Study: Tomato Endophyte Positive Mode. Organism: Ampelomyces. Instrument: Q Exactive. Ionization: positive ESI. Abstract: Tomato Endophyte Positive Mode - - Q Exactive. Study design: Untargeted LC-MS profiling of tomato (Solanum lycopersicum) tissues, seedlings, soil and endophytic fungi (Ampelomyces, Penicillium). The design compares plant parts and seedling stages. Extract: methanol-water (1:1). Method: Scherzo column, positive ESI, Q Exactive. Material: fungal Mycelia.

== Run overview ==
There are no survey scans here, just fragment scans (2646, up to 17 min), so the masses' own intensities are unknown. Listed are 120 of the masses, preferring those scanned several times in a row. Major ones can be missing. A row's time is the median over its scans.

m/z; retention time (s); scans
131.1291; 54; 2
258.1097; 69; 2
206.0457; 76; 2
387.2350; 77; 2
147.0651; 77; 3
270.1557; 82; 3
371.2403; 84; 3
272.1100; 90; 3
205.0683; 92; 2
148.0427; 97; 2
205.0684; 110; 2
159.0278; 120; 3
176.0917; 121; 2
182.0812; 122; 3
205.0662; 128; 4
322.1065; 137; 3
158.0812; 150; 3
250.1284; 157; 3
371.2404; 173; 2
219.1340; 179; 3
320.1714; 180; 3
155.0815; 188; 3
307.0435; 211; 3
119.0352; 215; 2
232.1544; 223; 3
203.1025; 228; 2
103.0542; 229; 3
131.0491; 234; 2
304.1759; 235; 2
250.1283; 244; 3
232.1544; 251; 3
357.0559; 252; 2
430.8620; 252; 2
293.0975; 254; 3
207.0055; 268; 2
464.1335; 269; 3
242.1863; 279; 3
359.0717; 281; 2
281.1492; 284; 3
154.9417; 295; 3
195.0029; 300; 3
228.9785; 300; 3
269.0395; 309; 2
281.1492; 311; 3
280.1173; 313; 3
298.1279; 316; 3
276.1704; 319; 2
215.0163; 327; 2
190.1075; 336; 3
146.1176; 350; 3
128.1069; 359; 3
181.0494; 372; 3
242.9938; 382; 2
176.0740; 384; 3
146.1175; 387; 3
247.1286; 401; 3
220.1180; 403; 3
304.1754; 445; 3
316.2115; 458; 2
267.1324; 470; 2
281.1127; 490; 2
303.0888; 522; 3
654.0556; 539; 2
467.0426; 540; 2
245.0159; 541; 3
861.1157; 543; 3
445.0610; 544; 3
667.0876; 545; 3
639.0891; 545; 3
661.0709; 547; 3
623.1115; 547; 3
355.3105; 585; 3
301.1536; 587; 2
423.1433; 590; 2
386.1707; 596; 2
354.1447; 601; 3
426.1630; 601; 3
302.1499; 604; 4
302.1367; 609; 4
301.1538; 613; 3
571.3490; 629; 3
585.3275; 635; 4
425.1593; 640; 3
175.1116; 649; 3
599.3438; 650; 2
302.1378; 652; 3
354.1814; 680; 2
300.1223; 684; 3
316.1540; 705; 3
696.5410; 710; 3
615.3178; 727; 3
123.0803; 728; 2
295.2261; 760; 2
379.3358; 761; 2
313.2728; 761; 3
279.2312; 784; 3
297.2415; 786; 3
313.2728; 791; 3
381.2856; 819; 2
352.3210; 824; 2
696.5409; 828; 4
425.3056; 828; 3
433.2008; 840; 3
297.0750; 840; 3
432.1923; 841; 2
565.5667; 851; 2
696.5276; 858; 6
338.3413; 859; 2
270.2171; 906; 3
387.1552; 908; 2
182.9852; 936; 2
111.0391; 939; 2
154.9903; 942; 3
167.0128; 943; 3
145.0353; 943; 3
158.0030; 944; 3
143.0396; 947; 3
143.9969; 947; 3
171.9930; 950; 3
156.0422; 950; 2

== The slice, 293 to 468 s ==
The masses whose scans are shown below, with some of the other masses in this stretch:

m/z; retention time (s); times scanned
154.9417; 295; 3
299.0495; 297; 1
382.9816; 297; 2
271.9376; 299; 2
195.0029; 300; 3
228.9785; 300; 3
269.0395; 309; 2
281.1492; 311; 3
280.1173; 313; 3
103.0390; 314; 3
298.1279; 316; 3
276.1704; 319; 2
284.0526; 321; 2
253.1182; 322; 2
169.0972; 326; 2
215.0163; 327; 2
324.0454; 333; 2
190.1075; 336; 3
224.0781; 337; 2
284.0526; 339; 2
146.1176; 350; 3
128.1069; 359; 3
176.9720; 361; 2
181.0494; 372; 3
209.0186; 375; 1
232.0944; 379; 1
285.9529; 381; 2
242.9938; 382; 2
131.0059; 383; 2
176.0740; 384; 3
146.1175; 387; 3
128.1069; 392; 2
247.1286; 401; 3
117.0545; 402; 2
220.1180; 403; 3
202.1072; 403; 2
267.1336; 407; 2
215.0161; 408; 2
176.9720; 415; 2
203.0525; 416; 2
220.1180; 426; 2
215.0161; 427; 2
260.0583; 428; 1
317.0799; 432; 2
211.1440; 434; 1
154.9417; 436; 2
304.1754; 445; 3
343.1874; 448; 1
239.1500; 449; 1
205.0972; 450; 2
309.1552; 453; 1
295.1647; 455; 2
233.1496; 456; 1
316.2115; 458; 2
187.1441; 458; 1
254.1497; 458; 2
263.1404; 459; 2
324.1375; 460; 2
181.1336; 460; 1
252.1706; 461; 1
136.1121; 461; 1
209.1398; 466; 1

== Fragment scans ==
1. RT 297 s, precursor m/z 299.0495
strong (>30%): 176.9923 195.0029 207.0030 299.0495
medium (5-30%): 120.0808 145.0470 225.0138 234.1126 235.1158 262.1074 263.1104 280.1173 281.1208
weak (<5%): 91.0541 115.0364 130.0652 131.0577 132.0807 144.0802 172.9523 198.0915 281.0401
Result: No confident formula. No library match.

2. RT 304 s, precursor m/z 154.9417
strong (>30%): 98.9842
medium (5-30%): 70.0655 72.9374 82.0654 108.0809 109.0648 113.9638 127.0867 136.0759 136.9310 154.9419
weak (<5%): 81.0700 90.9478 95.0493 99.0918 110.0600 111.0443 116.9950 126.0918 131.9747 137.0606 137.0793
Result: No confident formula. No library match.

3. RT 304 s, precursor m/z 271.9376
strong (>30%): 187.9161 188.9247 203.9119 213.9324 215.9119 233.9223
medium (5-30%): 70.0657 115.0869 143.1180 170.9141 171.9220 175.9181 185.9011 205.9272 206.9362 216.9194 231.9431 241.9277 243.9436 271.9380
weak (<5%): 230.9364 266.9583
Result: Likely inorganic or metal-containing ion. Confidence 0.80.

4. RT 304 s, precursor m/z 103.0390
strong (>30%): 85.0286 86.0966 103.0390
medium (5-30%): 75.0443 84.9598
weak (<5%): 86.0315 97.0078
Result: Neutral losses: H2O to 85.0286, CO to 75.0443. Fragments with one fitting formula: 85.0286 C4H5O2+, 75.0443 C3H7O2+. No confident formula. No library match.

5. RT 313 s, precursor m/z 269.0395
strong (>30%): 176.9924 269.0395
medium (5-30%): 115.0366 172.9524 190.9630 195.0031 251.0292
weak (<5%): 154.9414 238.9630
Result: Likely formula C6H15O8P ([M+Na]+, ion C6H15NaO8P+). Confidence 0.97.
Structure candidates for C6H15O8P [M+Na]+, most likely first: glycero-3-phospho-(1'-glycerol), O=P(O)(OCC(O)CO)OCC(O)CO, p=51%; bis(1,3-dihydroxypropan-2-yl) hydrogen phosphate, O=P(O)(OC(CO)CO)OC(CO)CO, p=7%; O=P(O)(OCC(O)CO)OC(CO)CO, p=4%; not listed, p=38%
Annotated peaks: 115.0366 = C3H8NaO3+; 176.9924 = C3H7NaO5P+ (loss of C3H8O3); 195.0031 = C3H9NaO6P+ (loss of C3H6O2); 251.0292 = C6H13NaO7P+ (loss of H2O); 269.0395 = C6H15NaO8P+ (precursor)

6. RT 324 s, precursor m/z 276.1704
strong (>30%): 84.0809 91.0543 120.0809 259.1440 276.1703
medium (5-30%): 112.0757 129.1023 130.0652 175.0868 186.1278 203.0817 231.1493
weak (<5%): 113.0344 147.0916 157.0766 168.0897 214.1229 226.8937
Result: Likely formula C15H21N3O2 ([M+H]+, ion C15H22N3O2+). Confidence 0.97. Class: Carboxylic acids and derivatives.
Structure candidates for C15H21N3O2 [M+H]+, most likely first: 3-(4-aminobutyl)-6-benzylpiperazine-2,5-dione, NCCCCC1NC(=O)C(Cc2ccccc2)NC1=O, p=17%; CC(C)(N)CC1NC(=O)C(Cc2ccccc2)NC1=O (in silico), p=5%; not listed, p=78%
Annotated peaks: 84.0809 = C5H10N+; 91.0543 = C7H7+; 112.0757 = C6H10NO+; 120.0809 = C8H10N+; 129.1023 = C6H13N2O+; 130.0652 = C9H8N+; 175.0868 = C10H11N2O+; 186.1278 = C13H16N+ (loss of C2H6N2O2); 203.0817 = C11H11N2O2+ (loss of C4H11N); 231.1493 = C14H19N2O+ (loss of CH3NO); 259.1440 = C15H19N2O2+ (loss of NH3); 276.1703 = C15H22N3O2+ (precursor)

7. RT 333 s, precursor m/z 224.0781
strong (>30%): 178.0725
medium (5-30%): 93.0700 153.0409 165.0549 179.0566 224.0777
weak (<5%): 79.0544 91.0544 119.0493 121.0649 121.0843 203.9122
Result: Likely formula C8H9N5O3 ([M+H]+, ion C8H10N5O3+). Confidence 0.98.
Structure candidates for C8H9N5O3 [M+H]+, most likely first: 2-[(6-oxo-1,7-dihydropurin-2-yl)amino]propanoic acid, CC(Nc1nc2nc[nH]c2c(=O)[nH]1)C(=O)O, p=49%; N2-Carboxyethyl-guanine, O=C(O)CCNc1nc2nc[nH]c2c(=O)[nH]1, p=8%; not listed, p=43%
Annotated peaks: 153.0409 = C5H5N4O2+ (loss of C3H5NO); 178.0725 = C7H8N5O+ (loss of CH2O2); 179.0566 = C7H7N4O2+ (loss of CH3NO); 224.0777 = C8H10N5O3+ (precursor)

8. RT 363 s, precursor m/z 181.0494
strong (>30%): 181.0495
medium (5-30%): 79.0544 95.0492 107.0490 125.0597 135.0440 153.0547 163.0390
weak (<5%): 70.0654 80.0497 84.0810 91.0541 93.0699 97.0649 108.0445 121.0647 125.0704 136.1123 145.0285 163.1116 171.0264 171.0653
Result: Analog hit: 3,4-Dihydroxymandelic acid | O=C(O)C(O)c1ccc(O)c(O)c1 | [M+H-H2O]+ | delta +14.0157 | +CH2. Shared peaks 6, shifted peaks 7. Ion formula C9H9O4+. The link is tentative.
Annotated peaks: 79.0544 = C6H7+; 93.0699 = C7H9+ (loss of C2O4); 95.0492 = C6H7O+ (loss of C3H2O3); 97.0649 = C6H9O+ (loss of C3O3); 107.0490 = C7H7O+ (loss of C2H2O3); 125.0597 = C7H9O2+ (loss of C2O2); 135.0440 = C8H7O2+ (loss of CH2O2); 153.0547 = C8H9O3+ (loss of CO); 163.0390 = C9H7O3+ (loss of H2O); 181.0495 = C9H9O4+ (precursor)

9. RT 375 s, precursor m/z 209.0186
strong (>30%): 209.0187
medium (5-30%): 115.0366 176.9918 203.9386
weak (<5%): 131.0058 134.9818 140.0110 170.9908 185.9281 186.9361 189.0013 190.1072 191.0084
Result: Likely formula C4H11O6P ([M+Na]+, ion C4H11NaO6P+). Confidence 0.91.
Structure candidates for C4H11O6P [M+Na]+, most likely first: 2,3-dihydroxypropyl methyl hydrogen phosphate, COP(=O)(O)OCC(O)CO, p=33%; 1,3-dihydroxypropan-2-yl methyl hydrogen phosphate, COP(=O)(O)OC(CO)CO, p=14%; not listed, p=53%
Annotated peaks: 115.0366 = C3H8NaO3+ (loss of CH3O3P); 134.9818 = CH5NaO4P+ (loss of C3H6O2); 176.9918 = C3H7NaO5P+ (loss of CH4O); 191.0084 = C4H9NaO5P+ (loss of H2O); 209.0187 = C4H11NaO6P+ (precursor)

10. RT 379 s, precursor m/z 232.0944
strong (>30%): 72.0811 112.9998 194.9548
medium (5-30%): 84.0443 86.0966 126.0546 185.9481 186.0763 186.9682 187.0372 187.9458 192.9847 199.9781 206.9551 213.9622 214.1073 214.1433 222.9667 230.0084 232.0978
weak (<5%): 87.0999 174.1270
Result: Composition C11H15NNaO3+; not identified further. Another ion of the same compound would help confirm this. Confidence 0.98.
Annotated peaks: 72.0811 = C4H10N+; 84.0443 = C4H6NO+; 86.0966 = C5H12N+; 126.0546 = C6H8NO2+; 187.0372 = C9H8NaO3+ (loss of C2H7N)

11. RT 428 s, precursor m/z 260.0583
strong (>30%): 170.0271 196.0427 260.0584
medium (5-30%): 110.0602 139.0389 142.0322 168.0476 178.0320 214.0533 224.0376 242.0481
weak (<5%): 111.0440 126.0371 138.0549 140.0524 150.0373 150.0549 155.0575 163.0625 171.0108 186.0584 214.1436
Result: Composition C10H14NO5S+; not identified further. Confidence 0.92.
Annotated peaks: 110.0602 = C6H8NO+; 111.0440 = C6H7O2+; 126.0371 = C6H8NS+; 138.0549 = C7H8NO2+; 139.0389 = C7H7O3+; 140.0524 = C7H10NS+; 142.0322 = C6H8NOS+; 150.0373 = C8H8NS+; 168.0476 = C8H10NOS+ (loss of C2H4O4); 170.0271 = C7H8NO2S+ (loss of C3H6O3); 171.0108 = C7H7O3S+ (loss of C3H7NO2); 178.0320 = C9H8NOS+; 186.0584 = C8H12NO2S+ (loss of C2H2O3); 196.0427 = C9H10NO2S+ (loss of CH2O2 + H2O); 214.0533 = C9H12NO3S+ (loss of CH2O2); 224.0376 = C10H10NO3S+ (loss of 2 H2O); 242.0481 = C10H12NO4S+ (loss of H2O); 260.0584 = C10H14NO5S+ (precursor)

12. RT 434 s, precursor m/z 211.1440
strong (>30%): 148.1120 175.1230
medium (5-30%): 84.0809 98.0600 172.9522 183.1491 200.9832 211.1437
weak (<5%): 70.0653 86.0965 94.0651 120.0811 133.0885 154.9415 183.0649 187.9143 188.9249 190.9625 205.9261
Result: Composition C11H19N2O2+; not identified further. Confidence 0.99.
Annotated peaks: 84.0809 = C5H10N+; 98.0600 = C5H8NO+; 148.1120 = C10H14N+ (loss of CH5NO2); 175.1230 = C11H15N2+ (loss of 2 H2O); 183.1491 = C10H19N2O+ (loss of CO); 211.1437 = C11H19N2O2+ (precursor)

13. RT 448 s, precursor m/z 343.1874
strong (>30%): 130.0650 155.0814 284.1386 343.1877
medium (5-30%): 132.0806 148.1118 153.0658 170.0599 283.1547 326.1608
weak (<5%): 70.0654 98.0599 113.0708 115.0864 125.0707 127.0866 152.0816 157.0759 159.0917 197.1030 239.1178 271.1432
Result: Likely formula C17H22N6O2 ([M+H]+, ion C17H23N6O2+). Confidence 0.96. Class: Indoles and derivatives.
Structure candidates for C17H22N6O2 [M+H]+, most likely first: NC(N)=NCCCC1NC(=O)C(Cc2c[nH]c3ccccc23)NC1=O, p=48%; not listed, p=52%
Annotated peaks: 70.0654 = C4H8N+; 98.0599 = C5H8NO+; 113.0708 = C5H9N2O+; 115.0864 = C5H11N2O+; 125.0707 = C6H9N2O+; 127.0866 = C6H11N2O+; 130.0650 = C9H8N+; 132.0806 = C9H10N+; 148.1118 = C10H14N+; 152.0816 = C7H10N3O+; 153.0658 = C7H9N2O2+; 155.0814 = C7H11N2O2+; 157.0759 = C10H9N2+; 159.0917 = C10H11N2+; 170.0599 = C11H8NO+; 197.1030 = C8H13N4O2+; 239.1178 = C15H15N2O+; 283.1547 = C16H19N4O+ (loss of CH4N2O); 284.1386 = C16H18N3O2+ (loss of CH5N3); 326.1608 = C17H20N5O2+ (loss of NH3); 343.1877 = C17H23N6O2+ (precursor)

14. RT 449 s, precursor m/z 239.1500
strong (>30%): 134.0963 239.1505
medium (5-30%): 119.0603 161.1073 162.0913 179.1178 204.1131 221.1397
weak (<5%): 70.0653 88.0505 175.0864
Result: Composition C11H19N4O2+; not identified further. Confidence 0.93.
Annotated peaks: 119.0603 = C7H7N2+; 134.0963 = C9H12N+; 161.1073 = C10H13N2+ (loss of CH6N2O2); 162.0913 = C10H12NO+ (loss of CH7N3O); 179.1178 = C10H15N2O+ (loss of CH4N2O); 204.1131 = C11H14N3O+ (loss of H2O + NH3); 239.1505 = C11H19N4O2+ (precursor)

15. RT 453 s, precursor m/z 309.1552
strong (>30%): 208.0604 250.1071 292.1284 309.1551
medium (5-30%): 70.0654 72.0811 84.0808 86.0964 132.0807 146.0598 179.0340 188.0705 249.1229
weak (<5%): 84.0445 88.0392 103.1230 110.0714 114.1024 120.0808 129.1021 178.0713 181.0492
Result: Best formula C14H20N4O4 as [M+H]+; not identified further.
Annotated peaks: 70.0654 = C4H8N+; 72.0811 = C4H10N+; 84.0445 = C4H6NO+; 84.0808 = C5H10N+; 86.0964 = C5H12N+; 88.0392 = C3H6NO2+; 103.1230 = C5H15N2+; 110.0714 = C5H8N3+; 129.1021 = C6H13N2O+; 132.0807 = C9H10N+; 146.0598 = C9H8NO+; 179.0340 = C9H7O4+; 181.0492 = C9H9O4+; 188.0705 = C11H10NO2+; 208.0604 = C10H10NO4+; 249.1229 = C13H17N2O3+ (loss of CH4N2O); 250.1071 = C13H16NO4+ (loss of CH5N3); 292.1284 = C14H18N3O4+ (loss of NH3); 309.1551 = C14H21N4O4+ (precursor)

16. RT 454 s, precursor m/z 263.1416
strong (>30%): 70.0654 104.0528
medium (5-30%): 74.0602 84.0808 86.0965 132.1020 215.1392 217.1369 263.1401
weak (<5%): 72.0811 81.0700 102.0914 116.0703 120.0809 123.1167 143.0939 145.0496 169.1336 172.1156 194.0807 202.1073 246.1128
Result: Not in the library, but it fragments like met-val (CSCCC(N)C(=O)NC(C(=O)O)C(C)C) offset by +14.0157 = +CH2. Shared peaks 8, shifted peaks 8. Ion C11H23N2O3S+, neutral C11H22N2O3S. Reads as one more CH2 (methylated form or homolog). The link is tentative.
Annotated peaks: 70.0654 = C4H8N+; 72.0811 = C4H10N+; 74.0602 = C3H8NO+; 84.0808 = C5H10N+; 86.0965 = C5H12N+; 104.0528 = C4H10NS+; 116.0703 = C5H10NO2+; 120.0809 = C8H10N+; 132.1020 = C6H14NO2+; 169.1336 = C9H17N2O+ (loss of C2H6O2S); 172.1156 = C9H18NS+ (loss of C2H5NO3); 215.1392 = C10H19N2O3+ (loss of CH4S); 217.1369 = C10H21N2OS+ (loss of CH2O2); 263.1401 = C11H23N2O3S+ (precursor)

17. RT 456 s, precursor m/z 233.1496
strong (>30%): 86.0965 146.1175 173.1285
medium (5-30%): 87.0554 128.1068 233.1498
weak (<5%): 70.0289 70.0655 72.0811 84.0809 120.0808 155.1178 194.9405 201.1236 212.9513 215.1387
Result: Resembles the [M+H]+ spectrum of Serylleucine (CC(C)CC(NC(=O)C(N)CO)C(=O)O, m/z 219.1339); the precursor differs by +CH2. (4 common, 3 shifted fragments) Likely C10H20N2O4, observed as [M+H]+. Probably one more CH2 (methylated form or homolog); the site is not known. The formula is firmer than the structure.
Annotated peaks: 86.0965 = C5H12N+; 87.0554 = C3H7N2O+; 146.1175 = C7H16NO2+ (loss of C3H5NO2); 155.1178 = C8H15N2O+ (loss of C2H6O3); 173.1285 = C8H17N2O2+ (loss of C2H4O2); 201.1236 = C9H17N2O3+ (loss of CH4O); 215.1387 = C10H19N2O3+ (loss of H2O); 233.1498 = C10H21N2O4+ (precursor)

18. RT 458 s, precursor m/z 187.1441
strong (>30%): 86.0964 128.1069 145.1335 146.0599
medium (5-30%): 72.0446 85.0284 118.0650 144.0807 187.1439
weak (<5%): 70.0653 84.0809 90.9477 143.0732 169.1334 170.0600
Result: C9H18N2O2, seen as [M+H]+. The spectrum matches N-(5-acetamidopentyl)acetamide, O=C(C)NCCCCCNC(C)=O (MSI level 2). Stereochemistry is not determined. Belongs to Carboxylic acids and derivatives.
Annotated peaks: 70.0653 = C4H8N+; 72.0446 = C3H6NO+; 84.0809 = C5H10N+; 86.0964 = C5H12N+; 128.1069 = C7H14NO+ (loss of C2H5NO); 145.1335 = C7H17N2O+ (loss of C2H2O); 169.1334 = C9H17N2O+ (loss of H2O); 187.1439 = C9H19N2O2+ (precursor)

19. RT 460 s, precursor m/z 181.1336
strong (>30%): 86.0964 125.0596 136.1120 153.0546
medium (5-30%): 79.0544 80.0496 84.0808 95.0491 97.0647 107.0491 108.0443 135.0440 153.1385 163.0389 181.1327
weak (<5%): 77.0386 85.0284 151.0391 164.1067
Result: Ion formula probably C10H17N2O+. Confidence 0.90.
Annotated peaks: 77.0386 = C6H5+; 79.0544 = C6H7+; 80.0496 = C5H6N+; 84.0808 = C5H10N+ (loss of C5H7NO); 86.0964 = C5H12N+ (loss of C5H5NO); 95.0491 = C6H7O+ (loss of C4H10N2); 97.0647 = C6H9O+ (loss of C4H8N2); 107.0491 = C7H7O+ (loss of C3H10N2); 108.0443 = C6H6NO+ (loss of C4H11N); 136.1120 = C9H14N+ (loss of CH3NO); 153.1385 = C9H17N2+ (loss of CO); 181.1327 = C10H17N2O+ (precursor)

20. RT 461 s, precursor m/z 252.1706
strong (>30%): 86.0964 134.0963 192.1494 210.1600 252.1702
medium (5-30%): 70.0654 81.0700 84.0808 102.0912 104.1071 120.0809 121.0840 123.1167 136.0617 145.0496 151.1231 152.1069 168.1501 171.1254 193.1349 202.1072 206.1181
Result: Best formula C13H21N3O2 as [M+H]+; not identified further.
Annotated peaks: 70.0654 = C4H8N+; 81.0700 = C6H9+; 84.0808 = C5H10N+; 86.0964 = C5H12N+; 102.0912 = C5H12NO+; 104.1071 = C5H14NO+; 120.0809 = C8H10N+; 123.1167 = C9H15+; 134.0963 = C9H12N+; 151.1231 = C9H15N2+; 152.1069 = C9H14NO+; 168.1501 = C9H18N3+ (loss of C4H4O2); 192.1494 = C11H18N3+ (loss of C2H4O2); 206.1181 = C12H16NO2+ (loss of CH6N2); 210.1600 = C11H20N3O+ (loss of C2H2O); 252.1702 = C13H22N3O2+ (precursor)

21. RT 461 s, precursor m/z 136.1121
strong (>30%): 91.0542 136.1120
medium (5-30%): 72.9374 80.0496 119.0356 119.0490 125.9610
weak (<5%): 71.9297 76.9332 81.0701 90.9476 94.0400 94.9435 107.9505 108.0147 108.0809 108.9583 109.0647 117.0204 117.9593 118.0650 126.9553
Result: Ion formula probably C9H14N+. Possibly formed in the source. Confidence 0.88.
Annotated peaks: 80.0496 = C5H6N+ (loss of C4H8); 81.0701 = C6H9+ (loss of C3H5N); 91.0542 = C7H7+ (loss of C2H7N); 108.0809 = C7H10N+ (loss of C2H4); 136.1120 = C9H14N+ (precursor)

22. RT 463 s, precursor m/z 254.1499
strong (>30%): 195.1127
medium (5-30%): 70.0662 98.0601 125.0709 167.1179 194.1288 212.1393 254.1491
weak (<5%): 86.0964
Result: Likely formula C12H19N3O3 ([M+H]+, ion C12H20N3O3+). Confidence 0.98. Class: Carboxylic acids and derivatives.
Structure candidates for C12H19N3O3 [M+H]+, most likely first: CC(=O)NCCCC1NC(=O)C2CCCN2C1=O (in silico), p=22%; not listed, p=78%
Annotated peaks: 98.0601 = C5H8NO+; 125.0709 = C6H9N2O+; 167.1179 = C9H15N2O+ (loss of C3H5NO2); 194.1288 = C10H16N3O+ (loss of C2H4O2); 195.1127 = C10H15N2O2+ (loss of C2H5NO); 212.1393 = C10H18N3O2+ (loss of C2H2O); 254.1491 = C12H20N3O3+ (precursor)

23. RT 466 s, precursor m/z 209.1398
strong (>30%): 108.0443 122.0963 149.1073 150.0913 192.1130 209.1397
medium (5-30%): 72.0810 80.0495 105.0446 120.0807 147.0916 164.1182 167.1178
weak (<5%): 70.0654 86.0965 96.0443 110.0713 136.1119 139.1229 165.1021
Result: Composition C10H17N4O+; not identified further. Confidence 0.99.
Annotated peaks: 72.0810 = C4H10N+; 80.0495 = C5H6N+; 86.0965 = C5H12N+; 96.0443 = C5H6NO+; 105.0446 = C6H5N2+; 108.0443 = C6H6NO+; 110.0713 = C5H8N3+ (loss of C5H9NO); 120.0807 = C8H10N+ (loss of C2H7N3O); 122.0963 = C8H12N+ (loss of C2H5N3O); 147.0916 = C9H11N2+ (loss of CH6N2O); 149.1073 = C9H13N2+ (loss of CH4N2O); 150.0913 = C9H12NO+ (loss of CH5N3); 164.1182 = C9H14N3+ (loss of CH3NO); 165.1021 = C9H13N2O+ (loss of CH4N2); 167.1178 = C9H15N2O+ (loss of CH2N2); 192.1130 = C10H14N3O+ (loss of NH3); 209.1397 = C10H17N4O+ (precursor)

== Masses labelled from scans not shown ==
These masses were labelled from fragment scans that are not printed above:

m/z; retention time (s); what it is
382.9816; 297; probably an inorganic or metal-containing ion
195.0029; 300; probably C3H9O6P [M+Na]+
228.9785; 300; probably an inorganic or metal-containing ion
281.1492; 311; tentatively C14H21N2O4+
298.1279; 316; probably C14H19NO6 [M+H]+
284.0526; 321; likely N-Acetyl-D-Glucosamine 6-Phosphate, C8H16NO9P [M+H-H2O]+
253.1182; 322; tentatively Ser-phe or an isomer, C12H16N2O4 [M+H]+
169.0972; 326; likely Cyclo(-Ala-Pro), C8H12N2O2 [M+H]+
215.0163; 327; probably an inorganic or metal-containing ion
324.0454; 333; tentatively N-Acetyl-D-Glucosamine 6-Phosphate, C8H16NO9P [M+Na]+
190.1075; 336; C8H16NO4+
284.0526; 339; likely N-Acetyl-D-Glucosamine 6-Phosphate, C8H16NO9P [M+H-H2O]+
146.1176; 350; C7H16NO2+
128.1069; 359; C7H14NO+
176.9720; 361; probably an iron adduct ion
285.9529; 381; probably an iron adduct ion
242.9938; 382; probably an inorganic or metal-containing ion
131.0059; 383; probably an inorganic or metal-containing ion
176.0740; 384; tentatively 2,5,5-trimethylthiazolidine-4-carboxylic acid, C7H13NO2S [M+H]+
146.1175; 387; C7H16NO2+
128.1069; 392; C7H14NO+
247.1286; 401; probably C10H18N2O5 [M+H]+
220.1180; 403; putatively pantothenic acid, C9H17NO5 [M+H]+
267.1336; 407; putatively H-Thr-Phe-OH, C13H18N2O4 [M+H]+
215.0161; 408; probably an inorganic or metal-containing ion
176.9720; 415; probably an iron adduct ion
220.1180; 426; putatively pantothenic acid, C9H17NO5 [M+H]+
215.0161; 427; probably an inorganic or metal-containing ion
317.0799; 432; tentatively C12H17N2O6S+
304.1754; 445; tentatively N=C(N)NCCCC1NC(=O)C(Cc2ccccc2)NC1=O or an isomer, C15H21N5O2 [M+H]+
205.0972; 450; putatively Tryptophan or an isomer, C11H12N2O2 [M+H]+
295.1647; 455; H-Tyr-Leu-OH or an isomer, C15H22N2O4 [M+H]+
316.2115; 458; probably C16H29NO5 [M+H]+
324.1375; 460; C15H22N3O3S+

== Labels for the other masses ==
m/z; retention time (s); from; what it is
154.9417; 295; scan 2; unlabelled
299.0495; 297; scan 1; unlabelled
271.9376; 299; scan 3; probably an inorganic or metal-containing ion
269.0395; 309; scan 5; probably C6H15O8P [M+Na]+
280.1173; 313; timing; probably [M+H-H2O]+ of the molecule that gives 298.1279 (C14H19NO6)
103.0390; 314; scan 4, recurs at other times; unlabelled (perhaps background, or a peak's tail)
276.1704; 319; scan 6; probably C15H21N3O2 [M+H]+
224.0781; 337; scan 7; probably C8H9N5O3 [M+H]+
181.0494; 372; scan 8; C9H9O4+
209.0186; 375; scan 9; probably C4H11O6P [M+Na]+
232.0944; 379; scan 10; probably C11H15NNaO3+
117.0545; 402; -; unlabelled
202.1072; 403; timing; probably [M+H-H2O]+ of the molecule that gives 220.1180 (putatively pantothenic acid)
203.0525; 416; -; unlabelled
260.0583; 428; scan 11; C10H14NO5S+
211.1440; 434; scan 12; C11H19N2O2+
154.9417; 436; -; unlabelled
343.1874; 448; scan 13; probably C17H22N6O2 [M+H]+
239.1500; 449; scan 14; C11H19N4O2+
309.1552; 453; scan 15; probably C14H20N4O4 [M+H]+
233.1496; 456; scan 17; probably C10H20N2O4 [M+H]+
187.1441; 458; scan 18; putatively N-(5-acetamidopentyl)acetamide, C9H18N2O2 [M+H]+
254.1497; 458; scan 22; probably C12H19N3O3 [M+H]+
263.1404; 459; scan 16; C11H23N2O3S+
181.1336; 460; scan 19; tentatively C10H17N2O+
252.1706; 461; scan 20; probably C13H21N3O2 [M+H]+
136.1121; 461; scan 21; tentatively C9H14N+
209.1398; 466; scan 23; C10H17N4O+

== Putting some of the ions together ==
- At 316 s, 2 masses probably come from one molecule, C14H19NO6: 298.1279 [M+H]+ and 280.1173 [M+H-H2O]+.
- At 403 s, 2 masses probably come from one molecule, putatively pantothenic acid (C9H17NO5): 220.1180 [M+H]+ and 202.1072 [M+H-H2O]+.